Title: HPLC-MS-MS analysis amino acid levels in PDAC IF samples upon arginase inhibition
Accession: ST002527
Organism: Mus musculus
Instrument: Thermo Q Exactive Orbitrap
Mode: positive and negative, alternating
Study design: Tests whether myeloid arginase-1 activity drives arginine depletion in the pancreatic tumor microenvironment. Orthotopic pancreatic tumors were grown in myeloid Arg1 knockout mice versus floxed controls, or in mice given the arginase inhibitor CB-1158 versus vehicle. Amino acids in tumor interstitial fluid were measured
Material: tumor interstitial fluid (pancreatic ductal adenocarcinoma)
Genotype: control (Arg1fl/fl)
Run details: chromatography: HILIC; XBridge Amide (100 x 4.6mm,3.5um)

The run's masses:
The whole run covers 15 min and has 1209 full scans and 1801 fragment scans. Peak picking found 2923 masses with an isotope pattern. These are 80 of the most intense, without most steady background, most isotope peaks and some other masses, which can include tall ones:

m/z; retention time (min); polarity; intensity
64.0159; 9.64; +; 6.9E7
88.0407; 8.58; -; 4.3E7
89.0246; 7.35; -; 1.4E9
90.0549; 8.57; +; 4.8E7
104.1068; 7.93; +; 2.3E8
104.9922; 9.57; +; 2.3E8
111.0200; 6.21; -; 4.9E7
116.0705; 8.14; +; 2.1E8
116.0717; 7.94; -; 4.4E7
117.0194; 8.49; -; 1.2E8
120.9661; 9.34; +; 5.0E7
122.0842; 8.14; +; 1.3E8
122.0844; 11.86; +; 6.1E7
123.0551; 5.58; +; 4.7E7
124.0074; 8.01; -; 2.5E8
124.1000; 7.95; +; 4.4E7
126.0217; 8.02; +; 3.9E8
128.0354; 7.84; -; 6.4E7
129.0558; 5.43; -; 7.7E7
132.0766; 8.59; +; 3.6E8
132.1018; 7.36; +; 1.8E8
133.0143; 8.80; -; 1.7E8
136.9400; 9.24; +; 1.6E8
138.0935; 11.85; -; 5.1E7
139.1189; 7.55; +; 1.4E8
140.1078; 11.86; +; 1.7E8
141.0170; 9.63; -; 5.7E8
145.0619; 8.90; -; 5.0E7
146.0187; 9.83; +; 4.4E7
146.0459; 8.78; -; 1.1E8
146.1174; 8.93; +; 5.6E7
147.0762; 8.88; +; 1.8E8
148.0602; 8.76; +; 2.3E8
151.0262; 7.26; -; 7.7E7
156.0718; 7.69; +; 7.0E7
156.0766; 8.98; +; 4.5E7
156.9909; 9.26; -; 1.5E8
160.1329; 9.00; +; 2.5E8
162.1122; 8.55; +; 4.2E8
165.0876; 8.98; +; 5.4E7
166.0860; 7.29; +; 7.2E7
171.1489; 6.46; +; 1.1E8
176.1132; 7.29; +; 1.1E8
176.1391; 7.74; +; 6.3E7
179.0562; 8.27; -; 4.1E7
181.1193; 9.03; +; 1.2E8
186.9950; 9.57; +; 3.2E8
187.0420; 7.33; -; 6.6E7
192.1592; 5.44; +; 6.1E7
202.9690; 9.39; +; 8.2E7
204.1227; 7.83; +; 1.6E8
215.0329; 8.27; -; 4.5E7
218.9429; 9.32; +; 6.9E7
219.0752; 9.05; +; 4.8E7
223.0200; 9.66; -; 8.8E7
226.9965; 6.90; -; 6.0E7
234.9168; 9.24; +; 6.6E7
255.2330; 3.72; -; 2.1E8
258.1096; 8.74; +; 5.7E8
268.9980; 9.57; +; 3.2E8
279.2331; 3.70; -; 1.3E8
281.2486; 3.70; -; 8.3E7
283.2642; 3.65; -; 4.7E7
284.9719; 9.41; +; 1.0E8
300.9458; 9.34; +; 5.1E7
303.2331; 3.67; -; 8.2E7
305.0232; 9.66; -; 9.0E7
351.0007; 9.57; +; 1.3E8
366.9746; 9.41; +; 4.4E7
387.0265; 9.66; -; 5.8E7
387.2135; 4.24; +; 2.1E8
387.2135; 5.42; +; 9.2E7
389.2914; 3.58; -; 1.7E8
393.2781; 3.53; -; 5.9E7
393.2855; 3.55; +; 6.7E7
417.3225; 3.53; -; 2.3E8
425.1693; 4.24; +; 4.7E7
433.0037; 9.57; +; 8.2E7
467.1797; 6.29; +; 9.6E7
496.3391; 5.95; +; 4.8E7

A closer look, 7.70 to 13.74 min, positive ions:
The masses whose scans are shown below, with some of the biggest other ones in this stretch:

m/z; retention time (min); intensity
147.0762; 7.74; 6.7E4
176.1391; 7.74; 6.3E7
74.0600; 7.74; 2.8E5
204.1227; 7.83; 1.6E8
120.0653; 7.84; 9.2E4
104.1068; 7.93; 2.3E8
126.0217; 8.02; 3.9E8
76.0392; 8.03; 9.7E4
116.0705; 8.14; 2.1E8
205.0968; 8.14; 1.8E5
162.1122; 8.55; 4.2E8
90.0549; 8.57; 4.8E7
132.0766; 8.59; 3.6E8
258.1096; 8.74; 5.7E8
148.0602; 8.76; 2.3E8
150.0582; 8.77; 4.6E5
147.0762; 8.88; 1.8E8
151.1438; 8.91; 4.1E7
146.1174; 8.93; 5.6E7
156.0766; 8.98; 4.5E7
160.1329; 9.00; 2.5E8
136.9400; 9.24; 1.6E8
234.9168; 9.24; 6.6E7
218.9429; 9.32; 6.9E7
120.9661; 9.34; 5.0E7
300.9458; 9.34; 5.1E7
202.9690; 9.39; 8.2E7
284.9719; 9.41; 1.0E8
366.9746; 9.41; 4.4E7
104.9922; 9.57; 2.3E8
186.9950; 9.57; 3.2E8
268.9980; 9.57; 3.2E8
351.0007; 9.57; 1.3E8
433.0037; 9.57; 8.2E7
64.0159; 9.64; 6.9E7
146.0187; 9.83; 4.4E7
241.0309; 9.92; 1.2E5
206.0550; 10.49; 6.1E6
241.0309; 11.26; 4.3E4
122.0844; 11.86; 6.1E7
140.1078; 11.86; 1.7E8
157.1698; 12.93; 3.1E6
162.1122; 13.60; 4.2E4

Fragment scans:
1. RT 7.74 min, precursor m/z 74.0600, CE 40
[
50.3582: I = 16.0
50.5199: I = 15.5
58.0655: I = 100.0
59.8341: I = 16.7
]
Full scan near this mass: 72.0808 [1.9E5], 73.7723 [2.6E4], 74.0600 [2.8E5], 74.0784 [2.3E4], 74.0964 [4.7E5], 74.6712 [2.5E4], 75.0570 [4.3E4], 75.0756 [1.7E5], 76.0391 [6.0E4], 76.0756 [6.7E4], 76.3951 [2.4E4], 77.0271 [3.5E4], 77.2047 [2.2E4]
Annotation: Composition C3H8NO+; not identified further. May be an in-source fragment. The spectrum may be mixed.

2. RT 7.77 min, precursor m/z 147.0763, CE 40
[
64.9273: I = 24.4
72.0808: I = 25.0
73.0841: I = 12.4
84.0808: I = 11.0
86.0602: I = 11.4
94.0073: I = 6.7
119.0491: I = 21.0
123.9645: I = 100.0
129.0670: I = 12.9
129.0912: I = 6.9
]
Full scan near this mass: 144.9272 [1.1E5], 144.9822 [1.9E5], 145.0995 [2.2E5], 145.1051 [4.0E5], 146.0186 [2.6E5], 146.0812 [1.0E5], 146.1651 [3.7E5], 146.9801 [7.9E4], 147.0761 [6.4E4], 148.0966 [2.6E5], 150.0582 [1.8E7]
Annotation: Composition C5H11N2O3+; not identified further. Some main peaks are unassigned, so the spectrum may be mixed. The spectrum may be mixed.

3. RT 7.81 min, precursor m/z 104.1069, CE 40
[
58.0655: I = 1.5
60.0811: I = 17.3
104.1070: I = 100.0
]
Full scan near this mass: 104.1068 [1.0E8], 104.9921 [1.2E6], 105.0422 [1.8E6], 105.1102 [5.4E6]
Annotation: C5H14NO, seen as [M]+; assigned to Choline, C[N+](C)(C)CCO. Likely class: Organonitrogen compounds.
Structure candidates for C5H14NO [M]+, most likely first:
0.93 Choline, C[N+](C)(C)CCO
0.07 none of these
Peak formulas, by exact mass:
104.1070 precursor
60.0811 C3H10N+ protonated trimethylamine
58.0655 C3H8N+ dimethyliminium

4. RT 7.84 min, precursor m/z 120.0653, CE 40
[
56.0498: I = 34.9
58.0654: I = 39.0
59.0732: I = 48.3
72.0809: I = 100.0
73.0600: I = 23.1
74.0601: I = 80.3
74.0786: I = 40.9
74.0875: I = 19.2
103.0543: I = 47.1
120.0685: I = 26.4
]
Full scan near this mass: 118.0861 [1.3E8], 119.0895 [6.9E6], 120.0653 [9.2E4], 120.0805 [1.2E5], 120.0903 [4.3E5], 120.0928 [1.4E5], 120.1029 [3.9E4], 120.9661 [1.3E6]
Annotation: Ion C4H10NO3+, likely [M+H]+ of C4H9NO3; structure open. The spectrum may be mixed.

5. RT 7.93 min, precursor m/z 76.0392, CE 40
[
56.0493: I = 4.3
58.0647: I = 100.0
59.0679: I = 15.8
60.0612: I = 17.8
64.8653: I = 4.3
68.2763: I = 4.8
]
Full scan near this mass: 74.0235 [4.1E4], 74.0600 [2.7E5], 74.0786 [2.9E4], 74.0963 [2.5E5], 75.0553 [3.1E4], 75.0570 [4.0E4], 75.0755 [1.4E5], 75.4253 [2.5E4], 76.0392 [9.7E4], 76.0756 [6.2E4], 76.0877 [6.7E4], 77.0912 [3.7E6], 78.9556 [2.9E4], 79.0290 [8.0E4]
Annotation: Ion formula probably C2H6NO2+. Some main peaks are unassigned, so the spectrum may be mixed. The spectrum may be mixed.

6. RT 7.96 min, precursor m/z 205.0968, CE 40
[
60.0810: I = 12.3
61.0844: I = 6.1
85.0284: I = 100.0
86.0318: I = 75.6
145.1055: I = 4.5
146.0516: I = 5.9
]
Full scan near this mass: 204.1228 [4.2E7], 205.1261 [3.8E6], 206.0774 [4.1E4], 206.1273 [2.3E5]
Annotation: [M+H]+ of C11H12N2O2, probably Tryptophan, NC(Cc1c[nH]c2ccccc12)C(=O)O. A better scan would help confirm this. The spectrum may be mixed.
Structure candidates for C11H12N2O2 [M+H]+, most likely first:
0.82 Tryptophan, NC(Cc1c[nH]c2ccccc12)C(=O)O
0.18 none of these
Peak formulas, by exact mass:
85.0284 C4H5O2+

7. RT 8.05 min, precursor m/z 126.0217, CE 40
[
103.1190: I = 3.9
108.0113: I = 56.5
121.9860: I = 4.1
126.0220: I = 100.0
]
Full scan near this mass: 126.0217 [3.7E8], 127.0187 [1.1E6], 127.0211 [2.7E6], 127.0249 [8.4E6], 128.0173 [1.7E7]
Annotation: Ion C2H8NO3S+, likely [M+H]+ of C2H7NO3S; structure open.
Structure candidates for C2H7NO3S [M+H]+, most likely first:
0.47 Taurine, NCCS(=O)(=O)O
0.53 none of these
Peak formulas, by exact mass:
126.0220 precursor
108.0113 C2H6NO2S+

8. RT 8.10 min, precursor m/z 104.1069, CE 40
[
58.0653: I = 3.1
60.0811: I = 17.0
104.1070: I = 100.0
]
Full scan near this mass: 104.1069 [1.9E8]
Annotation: Composition C5H14NO+; not identified further. Likely class: Organonitrogen compounds.
Peak formulas, by exact mass:
104.1070 precursor
60.0811 C3H10N+
58.0653 C3H8N+

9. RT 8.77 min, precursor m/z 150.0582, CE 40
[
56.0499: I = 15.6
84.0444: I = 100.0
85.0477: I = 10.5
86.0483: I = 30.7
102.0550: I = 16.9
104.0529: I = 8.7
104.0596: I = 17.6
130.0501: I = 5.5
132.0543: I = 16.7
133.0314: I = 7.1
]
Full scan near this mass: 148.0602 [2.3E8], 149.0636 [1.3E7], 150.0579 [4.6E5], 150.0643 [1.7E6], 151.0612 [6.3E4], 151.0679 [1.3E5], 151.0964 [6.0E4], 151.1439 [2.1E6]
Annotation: Composition C5H12NO2S+; not identified further. Likely class: Carboxylic acids and derivatives.
Peak formulas, by exact mass:
133.0314 C5H9O2S+
104.0529 C4H10NS+
102.0550 C4H8NO2+
84.0444 C4H6NO+
56.0499 C3H6N+

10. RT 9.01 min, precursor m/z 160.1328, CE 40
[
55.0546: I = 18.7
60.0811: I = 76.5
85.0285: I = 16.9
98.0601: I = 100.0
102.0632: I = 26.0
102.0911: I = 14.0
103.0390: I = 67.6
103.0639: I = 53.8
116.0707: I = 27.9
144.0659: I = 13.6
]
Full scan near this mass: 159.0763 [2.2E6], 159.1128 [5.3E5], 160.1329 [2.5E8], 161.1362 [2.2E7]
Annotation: Composition C8H18NO2+; not identified further.
Peak formulas, by exact mass:
116.0707 C5H10NO2+
102.0911 C5H12NO+
98.0601 C5H8NO+
85.0285 C4H5O2+
60.0811 C3H10N+
55.0546 C4H7+

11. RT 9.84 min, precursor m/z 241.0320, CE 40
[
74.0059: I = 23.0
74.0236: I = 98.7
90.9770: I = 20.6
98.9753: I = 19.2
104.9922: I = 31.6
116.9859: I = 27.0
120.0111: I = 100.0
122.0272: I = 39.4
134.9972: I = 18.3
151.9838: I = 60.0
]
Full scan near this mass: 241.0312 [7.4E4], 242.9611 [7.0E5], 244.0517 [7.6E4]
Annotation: [M+H]+ of C6H12N2O4S2, probably Cystine, NC(CSSCC(N)C(=O)O)C(=O)O. Likely class: Carboxylic acids and derivatives.
Structure candidates for C6H12N2O4S2 [M+H]+, most likely first:
0.80 Cystine, NC(CSSCC(N)C(=O)O)C(=O)O
0.20 none of these
Peak formulas, by exact mass:
151.9838 C3H6NO2S2+
122.0272 C3H8NO2S+
120.0111 C3H6NO2S+
98.9753 H3O4S+
74.0236 C2H4NO2+
74.0059 C2H4NS+

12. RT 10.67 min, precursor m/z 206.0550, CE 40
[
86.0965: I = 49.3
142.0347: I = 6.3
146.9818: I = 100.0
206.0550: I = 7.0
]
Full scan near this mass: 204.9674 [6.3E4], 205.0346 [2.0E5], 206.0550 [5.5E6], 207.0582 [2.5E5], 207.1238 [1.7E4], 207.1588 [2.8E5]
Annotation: Composition C5H14NNaO4P+; not identified further.
Structure candidates for C5H14NO4P [M+Na]+, most likely first:
0.32 Phosphocholine, C[N+](C)(C)CCOP(=O)([O-])O
0.68 none of these
Peak formulas, by exact mass:
206.0550 precursor
146.9818 C2H5NaO4P+
86.0965 C5H12N+

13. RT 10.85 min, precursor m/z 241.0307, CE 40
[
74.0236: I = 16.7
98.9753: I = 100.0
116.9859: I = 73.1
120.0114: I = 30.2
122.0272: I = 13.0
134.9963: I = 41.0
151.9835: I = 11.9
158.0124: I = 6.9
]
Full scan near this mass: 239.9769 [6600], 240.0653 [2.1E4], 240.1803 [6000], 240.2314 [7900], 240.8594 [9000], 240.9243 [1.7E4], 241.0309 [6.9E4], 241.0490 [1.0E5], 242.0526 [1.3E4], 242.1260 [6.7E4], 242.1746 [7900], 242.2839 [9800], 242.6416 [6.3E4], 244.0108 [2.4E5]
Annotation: C6H12N2O4S2, seen as [M+H]+; assigned to Cystine, NC(CSSCC(N)C(=O)O)C(=O)O. Likely class: Carboxylic acids and derivatives.
Structure candidates for C6H12N2O4S2 [M+H]+, most likely first:
0.97 Cystine, NC(CSSCC(N)C(=O)O)C(=O)O
0.03 none of these
Peak formulas, by exact mass:
151.9835 C3H6NO2S2+
122.0272 C3H8NO2S+
120.0114 C3H6NO2S+
98.9753 H3O4S+
74.0236 C2H4NO2+

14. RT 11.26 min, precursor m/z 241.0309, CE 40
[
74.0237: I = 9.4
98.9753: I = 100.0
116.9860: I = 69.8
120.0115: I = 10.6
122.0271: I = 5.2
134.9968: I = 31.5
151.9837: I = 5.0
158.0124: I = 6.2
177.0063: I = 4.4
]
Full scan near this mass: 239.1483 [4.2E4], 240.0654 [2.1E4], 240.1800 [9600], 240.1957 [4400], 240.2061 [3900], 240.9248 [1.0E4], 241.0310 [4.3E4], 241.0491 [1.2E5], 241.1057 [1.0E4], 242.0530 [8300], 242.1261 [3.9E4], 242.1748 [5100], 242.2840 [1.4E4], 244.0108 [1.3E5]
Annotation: C6H12N2O4S2, seen as [M+H]+; assigned to Cystine, NC(CSSCC(N)C(=O)O)C(=O)O. Likely class: Carboxylic acids and derivatives.
Structure candidates for C6H12N2O4S2 [M+H]+, most likely first:
0.93 Cystine, NC(CSSCC(N)C(=O)O)C(=O)O
0.07 none of these
Peak formulas, by exact mass:
151.9837 C3H6NO2S2+
122.0271 C3H8NO2S+
120.0115 C3H6NO2S+
98.9753 H3O4S+
74.0237 C2H4NO2+

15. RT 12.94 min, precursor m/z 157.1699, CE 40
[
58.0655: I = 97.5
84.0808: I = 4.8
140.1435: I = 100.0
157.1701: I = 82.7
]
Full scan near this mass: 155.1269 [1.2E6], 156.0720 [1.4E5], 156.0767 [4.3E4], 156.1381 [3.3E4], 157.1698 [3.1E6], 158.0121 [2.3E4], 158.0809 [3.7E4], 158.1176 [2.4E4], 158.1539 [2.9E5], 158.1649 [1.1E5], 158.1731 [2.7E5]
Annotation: Tentatively 4-Amino-2,2,6,6-tetramethylpyridine, CC1(C)CC(N)CC(C)(C)N1 (C9H20N2, [M+H]+).
Structure candidates for C9H20N2 [M+H]+, most likely first:
0.52 4-Amino-2,2,6,6-tetramethylpyridine, CC1(C)CC(N)CC(C)(C)N1
0.48 none of these
Peak formulas, by exact mass:
157.1701 precursor
140.1435 C9H18N+
84.0808 C5H10N+
58.0655 C3H8N+

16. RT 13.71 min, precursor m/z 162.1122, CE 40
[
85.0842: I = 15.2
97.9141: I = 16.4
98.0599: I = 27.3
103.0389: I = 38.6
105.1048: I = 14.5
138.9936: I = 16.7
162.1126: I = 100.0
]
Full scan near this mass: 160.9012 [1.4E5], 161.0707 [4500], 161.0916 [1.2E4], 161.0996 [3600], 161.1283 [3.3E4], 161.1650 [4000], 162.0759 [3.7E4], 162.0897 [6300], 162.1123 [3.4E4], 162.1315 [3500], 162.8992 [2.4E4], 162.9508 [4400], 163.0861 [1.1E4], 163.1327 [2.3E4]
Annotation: Ion formula probably C7H16NO3+. The spectrum may be mixed.
Peak formulas, by exact mass:
162.1126 precursor
103.0389 C4H7O3+
98.0599 C5H8NO+

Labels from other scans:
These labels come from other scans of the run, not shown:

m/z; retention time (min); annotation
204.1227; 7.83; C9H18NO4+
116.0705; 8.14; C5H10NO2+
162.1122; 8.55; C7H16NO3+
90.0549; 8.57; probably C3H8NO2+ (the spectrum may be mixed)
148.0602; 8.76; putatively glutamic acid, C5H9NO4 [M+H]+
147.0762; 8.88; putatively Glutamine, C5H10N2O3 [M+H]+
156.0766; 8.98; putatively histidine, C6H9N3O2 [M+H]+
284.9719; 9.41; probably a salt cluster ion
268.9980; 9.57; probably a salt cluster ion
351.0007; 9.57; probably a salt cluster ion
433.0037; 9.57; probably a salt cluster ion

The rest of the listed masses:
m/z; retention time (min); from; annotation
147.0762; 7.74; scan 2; probably C5H11N2O3+ (the spectrum may be mixed)
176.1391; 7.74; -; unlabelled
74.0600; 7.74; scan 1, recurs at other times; probably C3H8NO+ (the spectrum may be mixed) (perhaps background, or a peak's tail)
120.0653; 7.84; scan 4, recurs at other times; probably C4H9NO3 [M+H]+ (the spectrum may be mixed) (perhaps background, or a peak's tail)
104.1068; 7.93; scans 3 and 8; Choline, C5H14NO [M]+
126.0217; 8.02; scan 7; probably C2H7NO3S [M+H]+
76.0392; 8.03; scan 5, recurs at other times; tentatively C2H6NO2+ (the spectrum may be mixed) (perhaps background, or a peak's tail)
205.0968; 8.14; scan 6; likely Tryptophan, C11H12N2O2 [M+H]+ (the spectrum may be mixed)
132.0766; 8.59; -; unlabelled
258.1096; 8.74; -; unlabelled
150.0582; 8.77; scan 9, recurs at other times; C5H12NO2S+ (perhaps background, or a peak's tail)
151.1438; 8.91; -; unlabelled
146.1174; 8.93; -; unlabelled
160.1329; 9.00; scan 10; C8H18NO2+
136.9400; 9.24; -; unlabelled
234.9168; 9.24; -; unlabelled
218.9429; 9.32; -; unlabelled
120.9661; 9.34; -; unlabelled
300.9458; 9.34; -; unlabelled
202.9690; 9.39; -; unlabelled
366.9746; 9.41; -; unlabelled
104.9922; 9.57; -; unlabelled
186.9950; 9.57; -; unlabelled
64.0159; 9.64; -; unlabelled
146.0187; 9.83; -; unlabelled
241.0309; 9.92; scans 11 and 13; likely Cystine, C6H12N2O4S2 [M+H]+
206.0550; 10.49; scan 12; C5H14NNaO4P+
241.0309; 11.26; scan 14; Cystine, C6H12N2O4S2 [M+H]+
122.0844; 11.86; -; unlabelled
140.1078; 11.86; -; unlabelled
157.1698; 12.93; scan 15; tentatively 4-Amino-2,2,6,6-tetramethylpyridine, C9H20N2 [M+H]+, usually a lab contaminant
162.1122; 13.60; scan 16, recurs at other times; tentatively C7H16NO3+ (the spectrum may be mixed) (perhaps background, or a peak's tail)